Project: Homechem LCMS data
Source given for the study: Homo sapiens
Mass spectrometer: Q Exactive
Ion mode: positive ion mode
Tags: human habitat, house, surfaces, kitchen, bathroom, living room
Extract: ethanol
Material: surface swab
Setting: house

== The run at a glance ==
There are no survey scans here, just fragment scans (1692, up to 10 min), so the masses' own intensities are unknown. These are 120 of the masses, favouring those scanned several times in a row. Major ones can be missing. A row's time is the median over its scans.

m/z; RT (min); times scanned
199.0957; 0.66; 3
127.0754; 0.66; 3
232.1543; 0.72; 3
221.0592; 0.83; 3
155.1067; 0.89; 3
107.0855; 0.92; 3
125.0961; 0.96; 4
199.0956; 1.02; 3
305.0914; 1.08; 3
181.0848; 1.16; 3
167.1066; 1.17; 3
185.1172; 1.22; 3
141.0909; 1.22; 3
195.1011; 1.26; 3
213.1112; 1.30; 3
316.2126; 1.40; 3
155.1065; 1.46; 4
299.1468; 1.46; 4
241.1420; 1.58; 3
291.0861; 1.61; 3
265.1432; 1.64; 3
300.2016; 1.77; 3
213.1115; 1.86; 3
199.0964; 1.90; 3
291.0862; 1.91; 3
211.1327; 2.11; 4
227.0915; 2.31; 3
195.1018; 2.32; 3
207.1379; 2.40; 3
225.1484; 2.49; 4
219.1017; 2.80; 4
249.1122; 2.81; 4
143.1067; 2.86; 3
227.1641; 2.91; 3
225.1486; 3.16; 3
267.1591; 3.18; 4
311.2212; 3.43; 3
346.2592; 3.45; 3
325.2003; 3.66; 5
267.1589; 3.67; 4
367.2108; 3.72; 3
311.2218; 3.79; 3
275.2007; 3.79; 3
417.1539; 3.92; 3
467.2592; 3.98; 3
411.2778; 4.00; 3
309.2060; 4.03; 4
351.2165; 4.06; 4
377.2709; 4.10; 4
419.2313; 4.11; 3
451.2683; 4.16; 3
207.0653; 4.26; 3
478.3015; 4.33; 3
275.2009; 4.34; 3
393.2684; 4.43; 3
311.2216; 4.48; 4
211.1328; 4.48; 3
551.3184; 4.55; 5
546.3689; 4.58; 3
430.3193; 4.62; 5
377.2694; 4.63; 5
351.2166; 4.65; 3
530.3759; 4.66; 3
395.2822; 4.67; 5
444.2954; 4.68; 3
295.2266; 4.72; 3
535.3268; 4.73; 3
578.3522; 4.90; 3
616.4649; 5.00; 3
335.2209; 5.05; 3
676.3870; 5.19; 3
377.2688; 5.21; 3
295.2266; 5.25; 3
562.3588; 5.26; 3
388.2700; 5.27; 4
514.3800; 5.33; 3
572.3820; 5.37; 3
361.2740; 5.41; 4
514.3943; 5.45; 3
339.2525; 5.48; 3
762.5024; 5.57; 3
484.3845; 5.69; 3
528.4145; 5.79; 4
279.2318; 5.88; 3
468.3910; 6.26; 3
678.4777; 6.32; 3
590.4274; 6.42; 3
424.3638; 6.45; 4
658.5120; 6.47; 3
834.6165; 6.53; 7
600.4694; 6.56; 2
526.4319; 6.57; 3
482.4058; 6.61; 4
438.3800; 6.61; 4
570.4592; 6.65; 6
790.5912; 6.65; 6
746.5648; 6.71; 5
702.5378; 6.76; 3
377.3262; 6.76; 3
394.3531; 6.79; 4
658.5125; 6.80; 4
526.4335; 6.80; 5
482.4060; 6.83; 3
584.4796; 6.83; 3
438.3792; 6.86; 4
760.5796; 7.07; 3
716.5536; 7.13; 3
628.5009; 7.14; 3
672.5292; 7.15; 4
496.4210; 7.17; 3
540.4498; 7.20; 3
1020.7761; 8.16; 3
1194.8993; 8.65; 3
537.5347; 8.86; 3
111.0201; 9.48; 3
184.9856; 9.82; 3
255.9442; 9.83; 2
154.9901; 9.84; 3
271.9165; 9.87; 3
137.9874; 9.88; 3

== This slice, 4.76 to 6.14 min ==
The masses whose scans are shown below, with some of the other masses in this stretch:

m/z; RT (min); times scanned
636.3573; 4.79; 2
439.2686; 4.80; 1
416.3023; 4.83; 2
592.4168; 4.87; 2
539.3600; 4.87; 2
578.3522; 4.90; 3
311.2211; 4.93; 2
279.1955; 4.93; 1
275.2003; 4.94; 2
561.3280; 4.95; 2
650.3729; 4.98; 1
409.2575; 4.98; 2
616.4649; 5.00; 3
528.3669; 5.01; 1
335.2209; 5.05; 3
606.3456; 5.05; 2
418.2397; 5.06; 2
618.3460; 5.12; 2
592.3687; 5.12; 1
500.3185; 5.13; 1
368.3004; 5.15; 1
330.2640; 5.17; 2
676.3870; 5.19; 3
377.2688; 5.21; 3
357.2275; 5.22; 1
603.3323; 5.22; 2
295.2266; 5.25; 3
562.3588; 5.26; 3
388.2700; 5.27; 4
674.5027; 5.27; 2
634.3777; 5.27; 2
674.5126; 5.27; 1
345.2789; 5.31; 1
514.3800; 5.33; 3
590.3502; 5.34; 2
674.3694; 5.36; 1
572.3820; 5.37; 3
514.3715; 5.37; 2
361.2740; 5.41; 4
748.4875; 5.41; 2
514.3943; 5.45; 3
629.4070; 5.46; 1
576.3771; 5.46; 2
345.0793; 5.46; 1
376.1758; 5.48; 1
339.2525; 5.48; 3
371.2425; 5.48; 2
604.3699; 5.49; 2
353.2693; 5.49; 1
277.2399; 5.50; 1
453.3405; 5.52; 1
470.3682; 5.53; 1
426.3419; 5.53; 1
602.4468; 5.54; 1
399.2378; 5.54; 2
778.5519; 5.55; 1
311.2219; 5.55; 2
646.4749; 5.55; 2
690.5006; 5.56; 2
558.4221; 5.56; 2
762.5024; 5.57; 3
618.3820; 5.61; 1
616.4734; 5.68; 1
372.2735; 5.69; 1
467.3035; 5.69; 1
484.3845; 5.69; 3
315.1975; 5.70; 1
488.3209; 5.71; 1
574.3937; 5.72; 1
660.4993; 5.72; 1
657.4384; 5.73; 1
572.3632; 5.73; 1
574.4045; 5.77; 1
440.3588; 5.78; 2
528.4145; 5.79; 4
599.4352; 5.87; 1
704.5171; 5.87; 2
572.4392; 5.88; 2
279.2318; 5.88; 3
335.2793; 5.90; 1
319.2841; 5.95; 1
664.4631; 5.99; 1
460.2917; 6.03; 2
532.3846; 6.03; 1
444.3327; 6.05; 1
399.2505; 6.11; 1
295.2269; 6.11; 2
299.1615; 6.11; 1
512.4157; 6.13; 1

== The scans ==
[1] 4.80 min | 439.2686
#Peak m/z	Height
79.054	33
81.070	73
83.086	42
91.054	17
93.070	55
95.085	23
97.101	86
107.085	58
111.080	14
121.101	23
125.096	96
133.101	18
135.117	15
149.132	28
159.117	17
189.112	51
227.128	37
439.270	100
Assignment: Best ion formula, uncertain: C24H39O7+. Confidence 0.74.
Peak formulas, by exact mass: m/z 439.270 precursor; m/z 227.128 C12H19O4+; m/z 189.112 C9H17O4+; m/z 159.117 C12H15+; m/z 149.132 C11H17+; m/z 135.117 C10H15+; m/z 133.101 C10H13+; m/z 125.096 C8H13O+; m/z 121.101 C9H13+; m/z 111.080 C7H11O+; m/z 107.085 C8H11+; m/z 97.101 C7H13+; m/z 95.085 C7H11+; m/z 93.070 C7H9+; m/z 91.054 C7H7+; m/z 83.086 C6H11+; m/z 81.070 C6H9+; m/z 79.054 C6H7+

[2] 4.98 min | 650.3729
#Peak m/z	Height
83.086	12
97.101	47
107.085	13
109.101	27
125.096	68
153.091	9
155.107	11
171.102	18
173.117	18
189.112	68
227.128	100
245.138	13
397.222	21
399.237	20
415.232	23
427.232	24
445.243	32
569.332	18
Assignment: Best ion formula, uncertain: C31H56NO13+.
Peak formulas, by exact mass: m/z 569.332 C30H49O10+; m/z 445.243 C22H37O9+; m/z 427.232 C22H35O8+; m/z 415.232 C21H35O8+; m/z 399.237 C21H35O7+; m/z 397.222 C21H33O7+; m/z 245.138 C12H21O5+; m/z 227.128 C12H19O4+; m/z 189.112 C9H17O4+; m/z 173.117 C9H17O3+; m/z 171.102 C9H15O3+; m/z 155.107 C9H15O2+; m/z 153.091 C9H13O2+; m/z 125.096 C8H13O+; m/z 109.101 C8H13+; m/z 107.085 C8H11+; m/z 97.101 C7H13+; m/z 83.086 C6H11+

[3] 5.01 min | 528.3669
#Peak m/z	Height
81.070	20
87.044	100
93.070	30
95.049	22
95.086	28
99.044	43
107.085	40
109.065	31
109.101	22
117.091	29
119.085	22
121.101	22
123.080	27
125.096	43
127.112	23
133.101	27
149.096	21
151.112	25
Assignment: Candidate ion formulas, none certain: C32H50NO5+ 0.51. Under C32H50NO5+: assigned product ions: 151.112 C10H15O+, 149.096 C10H13O+, 133.101 C10H13+, 127.112 C8H15O+, 125.096 C8H13O+, 121.101 C9H13+, 119.085 C9H11+, 117.091 C6H13O2+, 109.101 C8H13+, 109.065 C7H9O+, 107.085 C8H11+, 99.044 C5H7O2+, 95.086 C7H11+, 95.049 C6H7O+, 93.070 C7H9+, 87.044 C4H7O2+, 81.070 C6H9+.

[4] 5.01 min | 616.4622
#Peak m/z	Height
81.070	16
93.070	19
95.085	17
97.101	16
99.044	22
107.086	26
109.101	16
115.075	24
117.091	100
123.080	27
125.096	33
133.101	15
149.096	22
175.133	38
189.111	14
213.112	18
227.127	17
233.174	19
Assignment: [M+NH4]+ of C30H62O11; probably PPG (10), CC(O)COC(C)COC(C)COC(C)COC(C)COC(C)COC(C)COC(C)COC(C)COC(C)CO or a near isomer. A better scan would help confirm this. Confidence 0.82.
Peak formulas, by exact mass: m/z 233.174 C12H25O4+; m/z 227.127 C12H19O4+; m/z 213.112 C11H17O4+; m/z 189.111 C9H17O4+; m/z 175.133 C9H19O3+; m/z 149.096 C10H13O+; m/z 133.101 C10H13+; m/z 125.096 C8H13O+; m/z 117.091 C6H13O2+; m/z 115.075 C6H11O2+; m/z 109.101 C8H13+; m/z 107.086 C8H11+; m/z 99.044 C5H7O2+; m/z 97.101 C7H13+; m/z 95.085 C7H11+; m/z 93.070 C7H9+; m/z 81.070 C6H9+
Chance of each structure for C30H62O11 [M+NH4]+: PPG (10), CC(O)COC(C)COC(C)COC(C)COC(C)COC(C)COC(C)COC(C)COC(C)COC(C)CO, p=38%; CC(O)COC(C)COC(C)COC(C)COC(C)COCC(C)OCC(C)OCC(C)OCC(C)OCC(C)O, p=4%; something else, p=58%

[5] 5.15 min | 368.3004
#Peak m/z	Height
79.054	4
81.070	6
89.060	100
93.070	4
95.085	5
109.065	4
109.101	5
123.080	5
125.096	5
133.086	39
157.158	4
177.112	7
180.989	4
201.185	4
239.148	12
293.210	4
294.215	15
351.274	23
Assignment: Ion C18H42NO6+, likely [M+NH4]+ of C18H38O6; structure open. Confidence 0.96. Likely class: Organooxygen compounds.
Peak formulas, by exact mass: m/z 351.274 C18H39O6+ (NH3 lost); m/z 239.148 C10H23O6+; m/z 177.112 C8H17O4+; m/z 133.086 C6H13O3+; m/z 125.096 C8H13O+; m/z 109.101 C8H13+; m/z 109.065 C7H9O+; m/z 95.085 C7H11+; m/z 93.070 C7H9+; m/z 89.060 C4H9O2+; m/z 81.070 C6H9+
Chance of each structure for C18H38O6 [M+NH4]+: 3,6,9,12,15-Pentaoxatricosan-1-ol, CCCCCCCCOCCOCCOCCOCCOCCO, p=36%; something else, p=64%

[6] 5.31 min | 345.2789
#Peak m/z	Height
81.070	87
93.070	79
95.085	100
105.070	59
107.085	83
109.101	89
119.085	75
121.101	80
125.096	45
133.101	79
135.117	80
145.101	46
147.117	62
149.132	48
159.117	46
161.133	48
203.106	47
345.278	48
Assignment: Tentatively the lipid FA 22:4;O methyl ester (C23H38O3, [M+H-H2O]+). Confidence 0.56.
Peak formulas, by exact mass: m/z 345.278 precursor; m/z 203.106 C13H15O2+; m/z 161.133 C12H17+; m/z 159.117 C12H15+; m/z 149.132 C11H17+; m/z 147.117 C11H15+; m/z 145.101 C11H13+; m/z 135.117 C10H15+; m/z 133.101 C10H13+; m/z 125.096 C8H13O+; m/z 121.101 C9H13+; m/z 119.085 C9H11+; m/z 109.101 C8H13+; m/z 107.085 C8H11+; m/z 105.070 C8H9+; m/z 95.085 C7H11+; m/z 93.070 C7H9+; m/z 81.070 C6H9+

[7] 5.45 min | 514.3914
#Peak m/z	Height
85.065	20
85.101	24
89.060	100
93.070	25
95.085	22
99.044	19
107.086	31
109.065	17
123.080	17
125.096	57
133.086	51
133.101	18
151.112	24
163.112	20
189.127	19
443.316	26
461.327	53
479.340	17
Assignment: Low-mass fragments fit 163.112 C11H15O+, 151.112 C10H15O+, 133.101 C10H13+, 133.086 C6H13O3+, 125.096 C8H13O+, 109.065 C7H9O+, 107.086 C8H11+, 99.044 C5H7O2+, 95.085 C7H11+, 93.070 C7H9+, 89.060 C4H9O2+, 85.101 C6H13+, 85.065 C5H9O+. Often a marker: 133.086 (polyethylene glycol unit), 89.060 (polyethylene glycol unit); isomers are possible.

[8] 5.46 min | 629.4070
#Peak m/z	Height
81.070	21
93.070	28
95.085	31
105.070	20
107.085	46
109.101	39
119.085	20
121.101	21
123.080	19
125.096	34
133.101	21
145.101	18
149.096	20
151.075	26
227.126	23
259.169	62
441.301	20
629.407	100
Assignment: Low-mass fragments fit 149.096 C10H13O+, 145.101 C11H13+, 133.101 C10H13+, 125.096 C8H13O+, 121.101 C9H13+, 119.085 C9H11+, 109.101 C8H13+, 107.085 C8H11+, 105.070 C8H9+, 95.085 C7H11+, 93.070 C7H9+, 81.070 C6H9+. Candidate ion formulas, none certain: C37H57O8+ 0.13. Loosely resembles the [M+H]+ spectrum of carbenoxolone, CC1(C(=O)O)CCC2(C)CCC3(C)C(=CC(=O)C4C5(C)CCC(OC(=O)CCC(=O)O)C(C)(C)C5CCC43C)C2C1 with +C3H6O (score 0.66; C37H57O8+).

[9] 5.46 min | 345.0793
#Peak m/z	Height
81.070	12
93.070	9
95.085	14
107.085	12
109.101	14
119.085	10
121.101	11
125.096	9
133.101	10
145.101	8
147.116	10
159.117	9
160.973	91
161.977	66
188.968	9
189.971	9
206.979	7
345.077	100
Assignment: Low-mass fragments fit 159.117 C12H15+, 145.101 C11H13+, 133.101 C10H13+, 125.096 C8H13O+, 121.101 C9H13+, 119.085 C9H11+, 109.101 C8H13+, 107.085 C8H11+, 95.085 C7H11+, 93.070 C7H9+, 81.070 C6H9+.

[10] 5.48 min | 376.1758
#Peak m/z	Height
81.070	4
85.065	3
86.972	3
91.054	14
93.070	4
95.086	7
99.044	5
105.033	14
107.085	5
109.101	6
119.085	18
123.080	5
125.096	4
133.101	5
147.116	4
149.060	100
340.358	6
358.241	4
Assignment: Composition C20H26NO6+; not identified further. Confidence 1.00.
Peak formulas, by exact mass: m/z 149.060 C9H9O2+; m/z 147.116 C11H15+; m/z 133.101 C10H13+; m/z 125.096 C8H13O+; m/z 119.085 C9H11+; m/z 109.101 C8H13+; m/z 107.085 C8H11+; m/z 105.033 C7H5O+; m/z 99.044 C5H7O2+; m/z 95.086 C7H11+; m/z 93.070 C7H9+; m/z 91.054 C7H7+; m/z 81.070 C6H9+

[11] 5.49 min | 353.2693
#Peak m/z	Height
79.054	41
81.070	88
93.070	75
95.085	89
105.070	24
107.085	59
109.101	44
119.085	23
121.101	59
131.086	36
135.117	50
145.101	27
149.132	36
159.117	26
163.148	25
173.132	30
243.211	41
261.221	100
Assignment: Tentatively the lipid MG 18:3 (C21H36O4, [M+H]+). Confidence 0.57.
Peak formulas, by exact mass: m/z 261.221 C18H29O+ (C3H8O3 lost); m/z 243.211 C18H27+; m/z 173.132 C13H17+; m/z 163.148 C12H19+; m/z 159.117 C12H15+; m/z 149.132 C11H17+; m/z 145.101 C11H13+; m/z 135.117 C10H15+; m/z 131.086 C10H11+; m/z 121.101 C9H13+; m/z 119.085 C9H11+; m/z 109.101 C8H13+; m/z 107.085 C8H11+; m/z 105.070 C8H9+; m/z 95.085 C7H11+; m/z 93.070 C7H9+; m/z 81.070 C6H9+; m/z 79.054 C6H7+

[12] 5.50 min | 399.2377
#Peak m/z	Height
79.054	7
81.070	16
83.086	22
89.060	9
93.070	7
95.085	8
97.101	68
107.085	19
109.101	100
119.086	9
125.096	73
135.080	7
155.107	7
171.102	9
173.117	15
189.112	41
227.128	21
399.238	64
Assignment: Ion C21H35O7+, likely [M+H]+ of C21H34O7; structure open. Confidence 0.74.
Peak formulas, by exact mass: m/z 399.238 precursor; m/z 227.128 C12H19O4+; m/z 189.112 C9H17O4+; m/z 173.117 C9H17O3+; m/z 171.102 C9H15O3+; m/z 155.107 C9H15O2+; m/z 125.096 C8H13O+; m/z 119.086 C9H11+; m/z 109.101 C8H13+; m/z 107.085 C8H11+; m/z 97.101 C7H13+; m/z 95.085 C7H11+; m/z 93.070 C7H9+; m/z 89.060 C4H9O2+; m/z 83.086 C6H11+; m/z 81.070 C6H9+; m/z 79.054 C6H7+

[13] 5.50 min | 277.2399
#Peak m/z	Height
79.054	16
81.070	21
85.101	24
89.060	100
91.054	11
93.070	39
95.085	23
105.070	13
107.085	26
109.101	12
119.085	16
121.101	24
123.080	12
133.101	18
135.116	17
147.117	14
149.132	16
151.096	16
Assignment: Low-mass fragments fit 85.101 C6H13+.

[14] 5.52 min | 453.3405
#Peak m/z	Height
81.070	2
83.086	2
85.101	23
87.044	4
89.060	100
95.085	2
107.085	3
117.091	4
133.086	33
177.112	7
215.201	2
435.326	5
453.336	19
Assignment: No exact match. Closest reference: Laureth-5, CCCCCCCCCCCCOCCOCCOCCOCCOCCO ([M+H]+ 407.3367), shifted by +46.0055 (+CH2O2). Ion C23H49O8+, neutral C23H48O8. The scaffold is a hypothesis.
Peak formulas, by exact mass: m/z 215.201 C13H27O2+; m/z 177.112 C8H17O4+; m/z 133.086 C6H13O3+; m/z 117.091 C6H13O2+; m/z 89.060 C4H9O2+; m/z 87.044 C4H7O2+; m/z 85.101 C6H13+; m/z 83.086 C6H11+

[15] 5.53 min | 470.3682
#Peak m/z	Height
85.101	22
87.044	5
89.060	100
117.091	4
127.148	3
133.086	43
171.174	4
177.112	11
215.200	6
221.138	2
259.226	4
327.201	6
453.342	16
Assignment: Appears at about the same time as scan 14, and together they fit one molecule, C23H48O8, as [M+H]+ there and [M+NH4]+ here. Tentatively CCCCCCCCCOCCOCCOCCOCCOCCOCCOCCO (C23H48O8, [M+NH4]+). Confidence 0.62.
Peak formulas, by exact mass: m/z 453.342 C23H49O8+ (NH3 lost); m/z 327.201 C14H31O8+; m/z 215.200 C13H27O2+; m/z 177.112 C8H17O4+; m/z 171.174 C11H23O+; m/z 133.086 C6H13O3+; m/z 89.060 C4H9O2+; m/z 87.044 C4H7O2+; m/z 85.101 C6H13+
Chance of each structure for C23H48O8 [M+NH4]+: CCCCCCCCCOCCOCCOCCOCCOCCOCCOCCO, p=62%; something else, p=38%

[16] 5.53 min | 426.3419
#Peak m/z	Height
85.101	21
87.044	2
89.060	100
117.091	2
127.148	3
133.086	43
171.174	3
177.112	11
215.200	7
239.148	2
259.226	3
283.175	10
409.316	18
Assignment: Tentatively CCCCCCCCCOCCOCCOCCOCCOCCOCCO (C21H44O7, [M+NH4]+). Confidence 0.66.
Peak formulas, by exact mass: m/z 409.316 C21H45O7+ (NH3 lost); m/z 283.175 C12H27O7+; m/z 215.200 C13H27O2+; m/z 177.112 C8H17O4+; m/z 133.086 C6H13O3+; m/z 89.060 C4H9O2+; m/z 85.101 C6H13+
Chance of each structure for C21H44O7 [M+NH4]+: CCCCCCCCCOCCOCCOCCOCCOCCOCCO, p=66%; something else, p=34%

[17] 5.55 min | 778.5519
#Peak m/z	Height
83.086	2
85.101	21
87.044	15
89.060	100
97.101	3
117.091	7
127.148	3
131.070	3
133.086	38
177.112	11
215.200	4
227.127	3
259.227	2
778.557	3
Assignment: [M+NH4]+ of C37H76O15; a weak lead is CCCCCCCCCOCCOCCOCCOCCOCCOCCOCCOCCOCCOCCOCCOCCOCCOCCO or something close to it. Confidence 0.51.
Peak formulas, by exact mass: m/z 778.557 precursor; m/z 177.112 C8H17O4+; m/z 133.086 C6H13O3+; m/z 117.091 C6H13O2+; m/z 89.060 C4H9O2+; m/z 87.044 C4H7O2+; m/z 85.101 C6H13+
Chance of each structure for C37H76O15 [M+NH4]+: CCCCCCCCCOCCOCCOCCOCCOCCOCCOCCOCCOCCOCCOCCOCCOCCOCCO, p=38%; something else, p=62%

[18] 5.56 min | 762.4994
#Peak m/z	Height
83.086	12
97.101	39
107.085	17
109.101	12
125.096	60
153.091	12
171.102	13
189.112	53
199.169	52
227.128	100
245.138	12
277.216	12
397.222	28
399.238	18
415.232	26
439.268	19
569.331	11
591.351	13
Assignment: Ion C39H72NO13+, likely [M+NH4]+ of C39H68O13; structure open. Confidence 0.75.
Peak formulas, by exact mass: m/z 439.268 C24H39O7+; m/z 415.232 C21H35O8+; m/z 399.238 C21H35O7+; m/z 397.222 C21H33O7+; m/z 277.216 C18H29O2+; m/z 245.138 C12H21O5+; m/z 227.128 C12H19O4+; m/z 199.169 C12H23O2+; m/z 189.112 C9H17O4+; m/z 171.102 C9H15O3+; m/z 153.091 C9H13O2+; m/z 125.096 C8H13O+; m/z 109.101 C8H13+; m/z 107.085 C8H11+; m/z 97.101 C7H13+; m/z 83.086 C6H11+

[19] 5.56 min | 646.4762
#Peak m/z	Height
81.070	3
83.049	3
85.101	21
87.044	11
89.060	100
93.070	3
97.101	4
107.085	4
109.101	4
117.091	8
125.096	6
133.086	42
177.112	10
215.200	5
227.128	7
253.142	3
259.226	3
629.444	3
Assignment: [M+NH4]+ of C31H64O12; a weak lead is CCCCCCCCCOCCOCCOCCOCCOCCOCCOCCOCCOCCOCCOCCO or something close to it. Confidence 0.51.
Peak formulas, by exact mass: m/z 227.128 C12H19O4+; m/z 215.200 C13H27O2+; m/z 177.112 C8H17O4+; m/z 133.086 C6H13O3+; m/z 125.096 C8H13O+; m/z 117.091 C6H13O2+; m/z 107.085 C8H11+; m/z 97.101 C7H13+; m/z 89.060 C4H9O2+; m/z 87.044 C4H7O2+; m/z 85.101 C6H13+
Chance of each structure for C31H64O12 [M+NH4]+: CCCCCCCCCOCCOCCOCCOCCOCCOCCOCCOCCOCCOCCOCCO, p=36%; something else, p=64%

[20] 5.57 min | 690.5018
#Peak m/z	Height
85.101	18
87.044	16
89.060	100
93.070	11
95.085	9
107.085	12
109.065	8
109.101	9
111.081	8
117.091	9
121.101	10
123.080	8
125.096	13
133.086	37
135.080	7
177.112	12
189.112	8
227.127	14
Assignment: Ion C33H72NO13+, likely [M+NH4]+ of C33H68O13; structure open. Confidence 0.86. Likely class: Organooxygen compounds. A better scan would help confirm this.
Peak formulas, by exact mass: m/z 227.127 C12H19O4+; m/z 189.112 C9H17O4+; m/z 177.112 C8H17O4+; m/z 133.086 C6H13O3+; m/z 125.096 C8H13O+; m/z 121.101 C9H13+; m/z 117.091 C6H13O2+; m/z 111.081 C7H11O+; m/z 109.101 C8H13+; m/z 109.065 C7H9O+; m/z 107.085 C8H11+; m/z 95.085 C7H11+; m/z 93.070 C7H9+; m/z 89.060 C4H9O2+; m/z 87.044 C4H7O2+; m/z 85.101 C6H13+
Chance of each structure for C33H68O13 [M+NH4]+: CCCCCCCCCOCCOCCOCCOCCOCCOCCOCCOCCOCCOCCOCCOCCO, p=40%; something else, p=60%

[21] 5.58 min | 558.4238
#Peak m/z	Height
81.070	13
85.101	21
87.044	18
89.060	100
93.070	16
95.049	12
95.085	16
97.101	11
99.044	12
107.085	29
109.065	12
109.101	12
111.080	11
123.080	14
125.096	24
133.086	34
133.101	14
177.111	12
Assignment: Tentatively CCCCCCCCCOCCOCCOCCOCCOCCOCCOCCOCCOCCO (C27H56O10, [M+NH4]+). Confidence 0.60. Likely class: Organooxygen compounds. A better scan would help confirm this.
Peak formulas, by exact mass: m/z 177.111 C8H17O4+; m/z 133.101 C10H13+; m/z 133.086 C6H13O3+; m/z 125.096 C8H13O+; m/z 111.080 C7H11O+; m/z 109.101 C8H13+; m/z 109.065 C7H9O+; m/z 107.085 C8H11+; m/z 99.044 C5H7O2+; m/z 97.101 C7H13+; m/z 95.085 C7H11+; m/z 95.049 C6H7O+; m/z 93.070 C7H9+; m/z 89.060 C4H9O2+; m/z 87.044 C4H7O2+; m/z 85.101 C6H13+; m/z 81.070 C6H9+
Chance of each structure for C27H56O10 [M+NH4]+: CCCCCCCCCOCCOCCOCCOCCOCCOCCOCCOCCOCCO, p=60%; something else, p=40%

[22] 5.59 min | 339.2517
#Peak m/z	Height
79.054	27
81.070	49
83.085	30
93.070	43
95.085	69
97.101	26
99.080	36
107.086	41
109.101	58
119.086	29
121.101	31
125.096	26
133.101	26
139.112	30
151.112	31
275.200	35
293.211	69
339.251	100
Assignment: Tentatively the lipid FA 18:3;O2 ethyl ester (C20H34O4, [M+H]+). Confidence 0.51.
Peak formulas, by exact mass: m/z 339.251 precursor; m/z 293.211 C18H29O3+ (C2H6O lost); m/z 275.200 C18H27O2+; m/z 151.112 C10H15O+; m/z 139.112 C9H15O+; m/z 133.101 C10H13+; m/z 125.096 C8H13O+; m/z 121.101 C9H13+; m/z 119.086 C9H11+; m/z 109.101 C8H13+; m/z 107.086 C8H11+; m/z 99.080 C6H11O+; m/z 97.101 C7H13+; m/z 95.085 C7H11+; m/z 93.070 C7H9+; m/z 83.085 C6H11+; m/z 81.070 C6H9+; m/z 79.054 C6H7+

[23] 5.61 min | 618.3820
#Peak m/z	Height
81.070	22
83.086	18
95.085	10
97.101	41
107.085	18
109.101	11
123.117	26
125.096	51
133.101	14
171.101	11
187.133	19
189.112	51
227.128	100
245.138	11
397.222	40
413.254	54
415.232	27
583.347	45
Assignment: Best ion formula, uncertain: C31H56NO11+.
Peak formulas, by exact mass: m/z 583.347 C31H51O10+ (H2O + NH3 lost); m/z 415.232 C21H35O8+; m/z 413.254 C22H37O7+; m/z 397.222 C21H33O7+; m/z 245.138 C12H21O5+; m/z 227.128 C12H19O4+; m/z 189.112 C9H17O4+; m/z 187.133 C10H19O3+; m/z 171.101 C9H15O3+; m/z 133.101 C10H13+; m/z 125.096 C8H13O+; m/z 123.117 C9H15+; m/z 109.101 C8H13+; m/z 107.085 C8H11+; m/z 97.101 C7H13+; m/z 95.085 C7H11+; m/z 83.086 C6H11+; m/z 81.070 C6H9+

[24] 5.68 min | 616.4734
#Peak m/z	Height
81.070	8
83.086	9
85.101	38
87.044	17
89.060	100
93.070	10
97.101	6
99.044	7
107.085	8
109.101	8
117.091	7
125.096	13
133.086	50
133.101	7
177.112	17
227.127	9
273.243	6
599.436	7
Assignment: Low-mass fragments fit 133.101 C10H13+, 133.086 C6H13O3+, 125.096 C8H13O+, 117.091 C6H13O2+, 109.101 C8H13+, 107.085 C8H11+, 99.044 C5H7O2+, 97.101 C7H13+, 93.070 C7H9+, 89.060 C4H9O2+, 87.044 C4H7O2+, 85.101 C6H13+, 83.086 C6H11+, 81.070 C6H9+. Often a marker: 133.086 (polyethylene glycol unit), 89.060 (polyethylene glycol unit); isomers are possible.

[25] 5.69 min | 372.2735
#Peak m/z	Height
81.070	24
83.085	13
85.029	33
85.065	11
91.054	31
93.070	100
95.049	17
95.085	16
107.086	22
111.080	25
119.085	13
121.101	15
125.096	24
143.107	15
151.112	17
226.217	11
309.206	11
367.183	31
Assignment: Ion C20H38NO5+, likely [M+NH4]+ of C20H34O5; structure open. Confidence 0.84.
Peak formulas, by exact mass: m/z 309.206 C18H29O4+; m/z 226.217 C14H28NO+; m/z 151.112 C10H15O+; m/z 143.107 C8H15O2+; m/z 125.096 C8H13O+; m/z 121.101 C9H13+; m/z 119.085 C9H11+; m/z 111.080 C7H11O+; m/z 107.086 C8H11+; m/z 95.085 C7H11+; m/z 95.049 C6H7O+; m/z 93.070 C7H9+; m/z 91.054 C7H7+; m/z 85.065 C5H9O+; m/z 85.029 C4H5O2+; m/z 83.085 C6H11+; m/z 81.070 C6H9+

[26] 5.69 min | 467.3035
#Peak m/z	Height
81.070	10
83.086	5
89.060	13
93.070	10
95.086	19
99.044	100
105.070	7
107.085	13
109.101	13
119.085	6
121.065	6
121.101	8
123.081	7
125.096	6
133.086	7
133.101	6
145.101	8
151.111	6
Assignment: Low-mass fragments fit 145.101 C11H13+, 133.101 C10H13+, 133.086 C6H13O3+, 125.096 C8H13O+, 121.101 C9H13+, 121.065 C8H9O+, 119.085 C9H11+, 109.101 C8H13+, 107.085 C8H11+, 105.070 C8H9+, 99.044 C5H7O2+, 95.086 C7H11+, 93.070 C7H9+, 89.060 C4H9O2+, 83.086 C6H11+, 81.070 C6H9+. Candidate ion formulas, none certain: C23H47O7S+ 0.14.

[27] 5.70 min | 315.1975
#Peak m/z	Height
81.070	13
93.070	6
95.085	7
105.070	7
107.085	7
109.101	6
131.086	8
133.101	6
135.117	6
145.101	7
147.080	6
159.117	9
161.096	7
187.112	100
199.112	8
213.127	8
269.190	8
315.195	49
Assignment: Low-mass fragments fit 135.117 C10H15+, 109.101 C8H13+, 107.085 C8H11+, 105.070 C8H9+, 95.085 C7H11+, 93.070 C7H9+, 81.070 C6H9+.

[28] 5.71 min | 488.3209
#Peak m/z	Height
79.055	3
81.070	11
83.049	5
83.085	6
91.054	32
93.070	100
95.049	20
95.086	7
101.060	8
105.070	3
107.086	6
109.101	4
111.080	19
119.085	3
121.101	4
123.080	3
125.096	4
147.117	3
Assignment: Candidate ion formulas, none certain: C25H46NO8+ 0.71. Under C25H46NO8+: peaks explained: 125.096 C8H13O+, 111.080 C7H11O+, 107.086 C8H11+, 101.060 C5H9O2+, 95.086 C7H11+, 95.049 C6H7O+, 93.070 C7H9+, 91.054 C7H7+, 83.085 C6H11+, 83.049 C5H7O+, 81.070 C6H9+.

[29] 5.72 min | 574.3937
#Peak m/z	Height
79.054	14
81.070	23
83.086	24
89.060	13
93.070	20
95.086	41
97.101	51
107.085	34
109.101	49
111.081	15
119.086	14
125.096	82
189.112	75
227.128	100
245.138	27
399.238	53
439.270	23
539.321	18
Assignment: Low-mass fragments fit 125.096 C8H13O+, 119.086 C9H11+, 111.081 C7H11O+, 109.101 C8H13+, 107.085 C8H11+, 97.101 C7H13+, 95.086 C7H11+, 93.070 C7H9+, 89.060 C4H9O2+, 83.086 C6H11+, 81.070 C6H9+, 79.054 C6H7+. Candidate ion formulas, none certain: C30H56NO9+ 0.35.

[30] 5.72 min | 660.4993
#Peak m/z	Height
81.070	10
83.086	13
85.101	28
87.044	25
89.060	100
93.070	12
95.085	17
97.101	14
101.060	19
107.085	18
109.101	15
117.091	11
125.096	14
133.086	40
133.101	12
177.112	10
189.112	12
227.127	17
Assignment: Low-mass fragments fit 133.101 C10H13+, 133.086 C6H13O3+, 125.096 C8H13O+, 117.091 C6H13O2+, 109.101 C8H13+, 107.085 C8H11+, 101.060 C5H9O2+, 97.101 C7H13+, 95.085 C7H11+, 93.070 C7H9+, 89.060 C4H9O2+, 87.044 C4H7O2+, 85.101 C6H13+, 83.086 C6H11+, 81.070 C6H9+. Often a marker: 133.086 (polyethylene glycol unit), 89.060 (polyethylene glycol unit); isomers are possible.

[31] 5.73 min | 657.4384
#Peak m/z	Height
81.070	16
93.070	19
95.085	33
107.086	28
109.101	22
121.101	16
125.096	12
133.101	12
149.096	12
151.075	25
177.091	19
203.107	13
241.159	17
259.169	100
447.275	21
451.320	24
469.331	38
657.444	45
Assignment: Low-mass fragments fit 149.096 C10H13O+, 133.101 C10H13+, 125.096 C8H13O+, 121.101 C9H13+, 109.101 C8H13+, 107.086 C8H11+, 95.085 C7H11+, 93.070 C7H9+, 81.070 C6H9+. Candidate ion formulas, none certain: C39H61O8+ 0.16.

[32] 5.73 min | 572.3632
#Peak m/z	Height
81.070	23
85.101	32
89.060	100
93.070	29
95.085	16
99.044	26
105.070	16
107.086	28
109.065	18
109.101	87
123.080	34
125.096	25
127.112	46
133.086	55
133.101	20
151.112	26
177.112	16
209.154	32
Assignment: Candidate ion formulas, none certain: C26H54NO12+ 0.77. The first would be C26H50O12 as [M+NH4]+. Under C26H54NO12+: assigned ions: 209.154 C13H21O2+, 177.112 C8H17O4+, 151.112 C10H15O+, 133.101 C10H13+, 133.086 C6H13O3+, 127.112 C8H15O+, 125.096 C8H13O+, 109.101 C8H13+, 109.065 C7H9O+, 107.086 C8H11+, 105.070 C8H9+, 99.044 C5H7O2+, 95.085 C7H11+, 93.070 C7H9+, 89.060 C4H9O2+, 85.101 C6H13+, 81.070 C6H9+.

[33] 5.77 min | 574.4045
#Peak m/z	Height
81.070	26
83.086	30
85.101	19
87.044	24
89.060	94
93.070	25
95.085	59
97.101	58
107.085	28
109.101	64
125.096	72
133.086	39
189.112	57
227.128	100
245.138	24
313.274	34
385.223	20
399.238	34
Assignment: Low-mass fragments fit 133.086 C6H13O3+, 125.096 C8H13O+, 109.101 C8H13+, 107.085 C8H11+, 97.101 C7H13+, 95.085 C7H11+, 93.070 C7H9+, 89.060 C4H9O2+, 87.044 C4H7O2+, 85.101 C6H13+, 83.086 C6H11+, 81.070 C6H9+. Often a marker: 133.086 (polyethylene glycol unit), 89.060 (polyethylene glycol unit); isomers are possible. Candidate ion formulas, none certain: C29H56N3O8+ 0.14.

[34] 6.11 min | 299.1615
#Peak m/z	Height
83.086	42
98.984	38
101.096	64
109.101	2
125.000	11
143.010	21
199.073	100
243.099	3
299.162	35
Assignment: Tentative: Bis(2-butoxyethyl) hydrogen phosphate (C12H27O6P, [M+H]+), CCCCOCCOP(=O)(O)OCCOCCCC, or a close isomer.
Peak formulas, by exact mass: m/z 299.162 precursor; m/z 243.099 C8H20O6P+ (C4H8 lost); m/z 199.073 C6H16O5P+; m/z 143.010 C2H8O5P+; m/z 101.096 C6H13O+; m/z 98.984 H4O4P+; m/z 83.086 C6H11+

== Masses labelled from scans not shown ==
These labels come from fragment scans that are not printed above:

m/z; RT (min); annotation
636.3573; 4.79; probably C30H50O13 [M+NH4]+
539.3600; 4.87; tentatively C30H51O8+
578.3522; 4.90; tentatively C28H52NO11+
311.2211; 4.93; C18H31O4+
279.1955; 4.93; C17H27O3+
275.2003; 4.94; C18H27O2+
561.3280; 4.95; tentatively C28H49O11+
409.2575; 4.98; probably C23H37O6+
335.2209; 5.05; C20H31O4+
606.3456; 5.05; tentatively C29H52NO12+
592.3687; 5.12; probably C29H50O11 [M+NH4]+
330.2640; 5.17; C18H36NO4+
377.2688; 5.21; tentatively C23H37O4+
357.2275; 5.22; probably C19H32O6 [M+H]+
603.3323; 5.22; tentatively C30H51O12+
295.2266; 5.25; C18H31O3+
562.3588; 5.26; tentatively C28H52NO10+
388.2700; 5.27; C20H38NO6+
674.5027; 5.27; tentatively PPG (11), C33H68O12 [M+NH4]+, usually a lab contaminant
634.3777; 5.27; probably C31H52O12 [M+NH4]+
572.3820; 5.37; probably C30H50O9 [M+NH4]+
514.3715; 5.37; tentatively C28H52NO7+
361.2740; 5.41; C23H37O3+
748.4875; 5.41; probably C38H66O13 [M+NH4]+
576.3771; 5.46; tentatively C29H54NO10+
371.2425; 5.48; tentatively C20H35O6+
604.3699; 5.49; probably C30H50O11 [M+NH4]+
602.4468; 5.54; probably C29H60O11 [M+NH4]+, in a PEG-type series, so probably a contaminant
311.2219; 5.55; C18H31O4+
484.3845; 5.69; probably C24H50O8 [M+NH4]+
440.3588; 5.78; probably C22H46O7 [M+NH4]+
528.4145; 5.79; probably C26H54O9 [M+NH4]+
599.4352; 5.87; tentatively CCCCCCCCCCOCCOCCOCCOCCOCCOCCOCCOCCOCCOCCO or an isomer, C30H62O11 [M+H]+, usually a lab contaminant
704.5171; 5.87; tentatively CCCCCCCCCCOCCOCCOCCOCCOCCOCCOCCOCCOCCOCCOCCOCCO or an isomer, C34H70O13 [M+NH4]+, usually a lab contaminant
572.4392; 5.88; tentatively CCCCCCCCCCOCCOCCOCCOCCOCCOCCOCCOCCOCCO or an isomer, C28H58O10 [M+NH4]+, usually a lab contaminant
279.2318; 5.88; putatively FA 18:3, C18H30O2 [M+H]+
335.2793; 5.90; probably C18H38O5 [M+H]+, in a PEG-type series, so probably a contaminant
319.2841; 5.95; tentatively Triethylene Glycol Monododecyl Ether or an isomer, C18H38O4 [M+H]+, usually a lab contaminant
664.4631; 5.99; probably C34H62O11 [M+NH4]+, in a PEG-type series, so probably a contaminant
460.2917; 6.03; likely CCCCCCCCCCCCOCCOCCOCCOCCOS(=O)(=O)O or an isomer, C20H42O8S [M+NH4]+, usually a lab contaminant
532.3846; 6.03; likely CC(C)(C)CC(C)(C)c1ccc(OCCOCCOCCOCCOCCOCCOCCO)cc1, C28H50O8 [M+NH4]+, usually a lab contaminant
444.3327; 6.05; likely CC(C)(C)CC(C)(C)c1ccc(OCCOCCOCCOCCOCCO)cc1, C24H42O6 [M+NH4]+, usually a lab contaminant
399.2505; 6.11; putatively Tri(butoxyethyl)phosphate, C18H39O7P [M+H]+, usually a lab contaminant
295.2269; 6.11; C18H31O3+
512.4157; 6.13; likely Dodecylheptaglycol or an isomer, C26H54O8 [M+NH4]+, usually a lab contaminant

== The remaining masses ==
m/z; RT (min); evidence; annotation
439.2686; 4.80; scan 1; tentatively C24H39O7+
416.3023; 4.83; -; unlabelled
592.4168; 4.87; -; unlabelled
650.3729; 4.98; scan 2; tentatively C31H56NO13+
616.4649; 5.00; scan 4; likely PPG (10) or an isomer, C30H62O11 [M+NH4]+, usually a lab contaminant
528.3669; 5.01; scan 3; unlabelled
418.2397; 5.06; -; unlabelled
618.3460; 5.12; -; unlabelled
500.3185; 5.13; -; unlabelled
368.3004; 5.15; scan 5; probably C18H38O6 [M+NH4]+
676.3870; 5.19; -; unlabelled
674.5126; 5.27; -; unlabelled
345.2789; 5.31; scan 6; tentatively FA 22:4;O methyl ester, C23H38O3 [M+H-H2O]+
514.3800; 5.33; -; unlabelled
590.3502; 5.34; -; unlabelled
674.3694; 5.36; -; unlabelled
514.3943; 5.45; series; likely an ethoxylated polymer, in a series 44.026 Da apart in neutral mass
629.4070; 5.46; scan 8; unlabelled
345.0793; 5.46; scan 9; unlabelled
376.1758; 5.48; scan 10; C20H26NO6+
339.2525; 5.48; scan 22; tentatively FA 18:3;O2 ethyl ester, C20H34O4 [M+H]+
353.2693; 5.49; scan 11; tentatively MG 18:3, C21H36O4 [M+H]+
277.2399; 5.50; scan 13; unlabelled
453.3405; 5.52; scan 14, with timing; probably [M+H]+ of the molecule that gives 470.3682 (tentatively CCCCCCCCCOCCOCCOCCOCCOCCOCCOCCO), usually a lab contaminant
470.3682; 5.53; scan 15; tentatively CCCCCCCCCOCCOCCOCCOCCOCCOCCOCCO, C23H48O8 [M+NH4]+, usually a lab contaminant
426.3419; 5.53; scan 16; tentatively CCCCCCCCCOCCOCCOCCOCCOCCOCCO, C21H44O7 [M+NH4]+, usually a lab contaminant
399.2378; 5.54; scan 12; probably C21H34O7 [M+H]+
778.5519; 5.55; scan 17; tentatively CCCCCCCCCOCCOCCOCCOCCOCCOCCOCCOCCOCCOCCOCCOCCOCCOCCO or an isomer, C37H76O15 [M+NH4]+, usually a lab contaminant
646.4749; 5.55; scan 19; tentatively CCCCCCCCCOCCOCCOCCOCCOCCOCCOCCOCCOCCOCCOCCO or an isomer, C31H64O12 [M+NH4]+, usually a lab contaminant
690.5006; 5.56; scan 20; probably C33H68O13 [M+NH4]+, in a PEG-type series, so probably a contaminant
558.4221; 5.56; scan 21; tentatively CCCCCCCCCOCCOCCOCCOCCOCCOCCOCCOCCOCCO, C27H56O10 [M+NH4]+, usually a lab contaminant
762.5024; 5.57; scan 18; probably C39H68O13 [M+NH4]+
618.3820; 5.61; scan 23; tentatively C31H56NO11+
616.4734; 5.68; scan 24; unlabelled
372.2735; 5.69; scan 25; probably C20H34O5 [M+NH4]+
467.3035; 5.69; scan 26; unlabelled
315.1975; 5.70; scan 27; unlabelled
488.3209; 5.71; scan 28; unlabelled
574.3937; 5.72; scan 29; unlabelled
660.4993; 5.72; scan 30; unlabelled
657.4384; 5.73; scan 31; unlabelled
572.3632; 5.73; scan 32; unlabelled
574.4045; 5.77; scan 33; unlabelled
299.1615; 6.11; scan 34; tentatively Bis(2-butoxyethyl) hydrogen phosphate or an isomer, C12H27O6P [M+H]+, usually a lab contaminant

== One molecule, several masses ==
- At 5.53 min, 2 masses probably come from one molecule, tentatively CCCCCCCCCOCCOCCOCCOCCOCCOCCOCCO (C23H48O8), usually a lab contaminant: 470.3682 [M+NH4]+ and 453.3405 [M+H]+.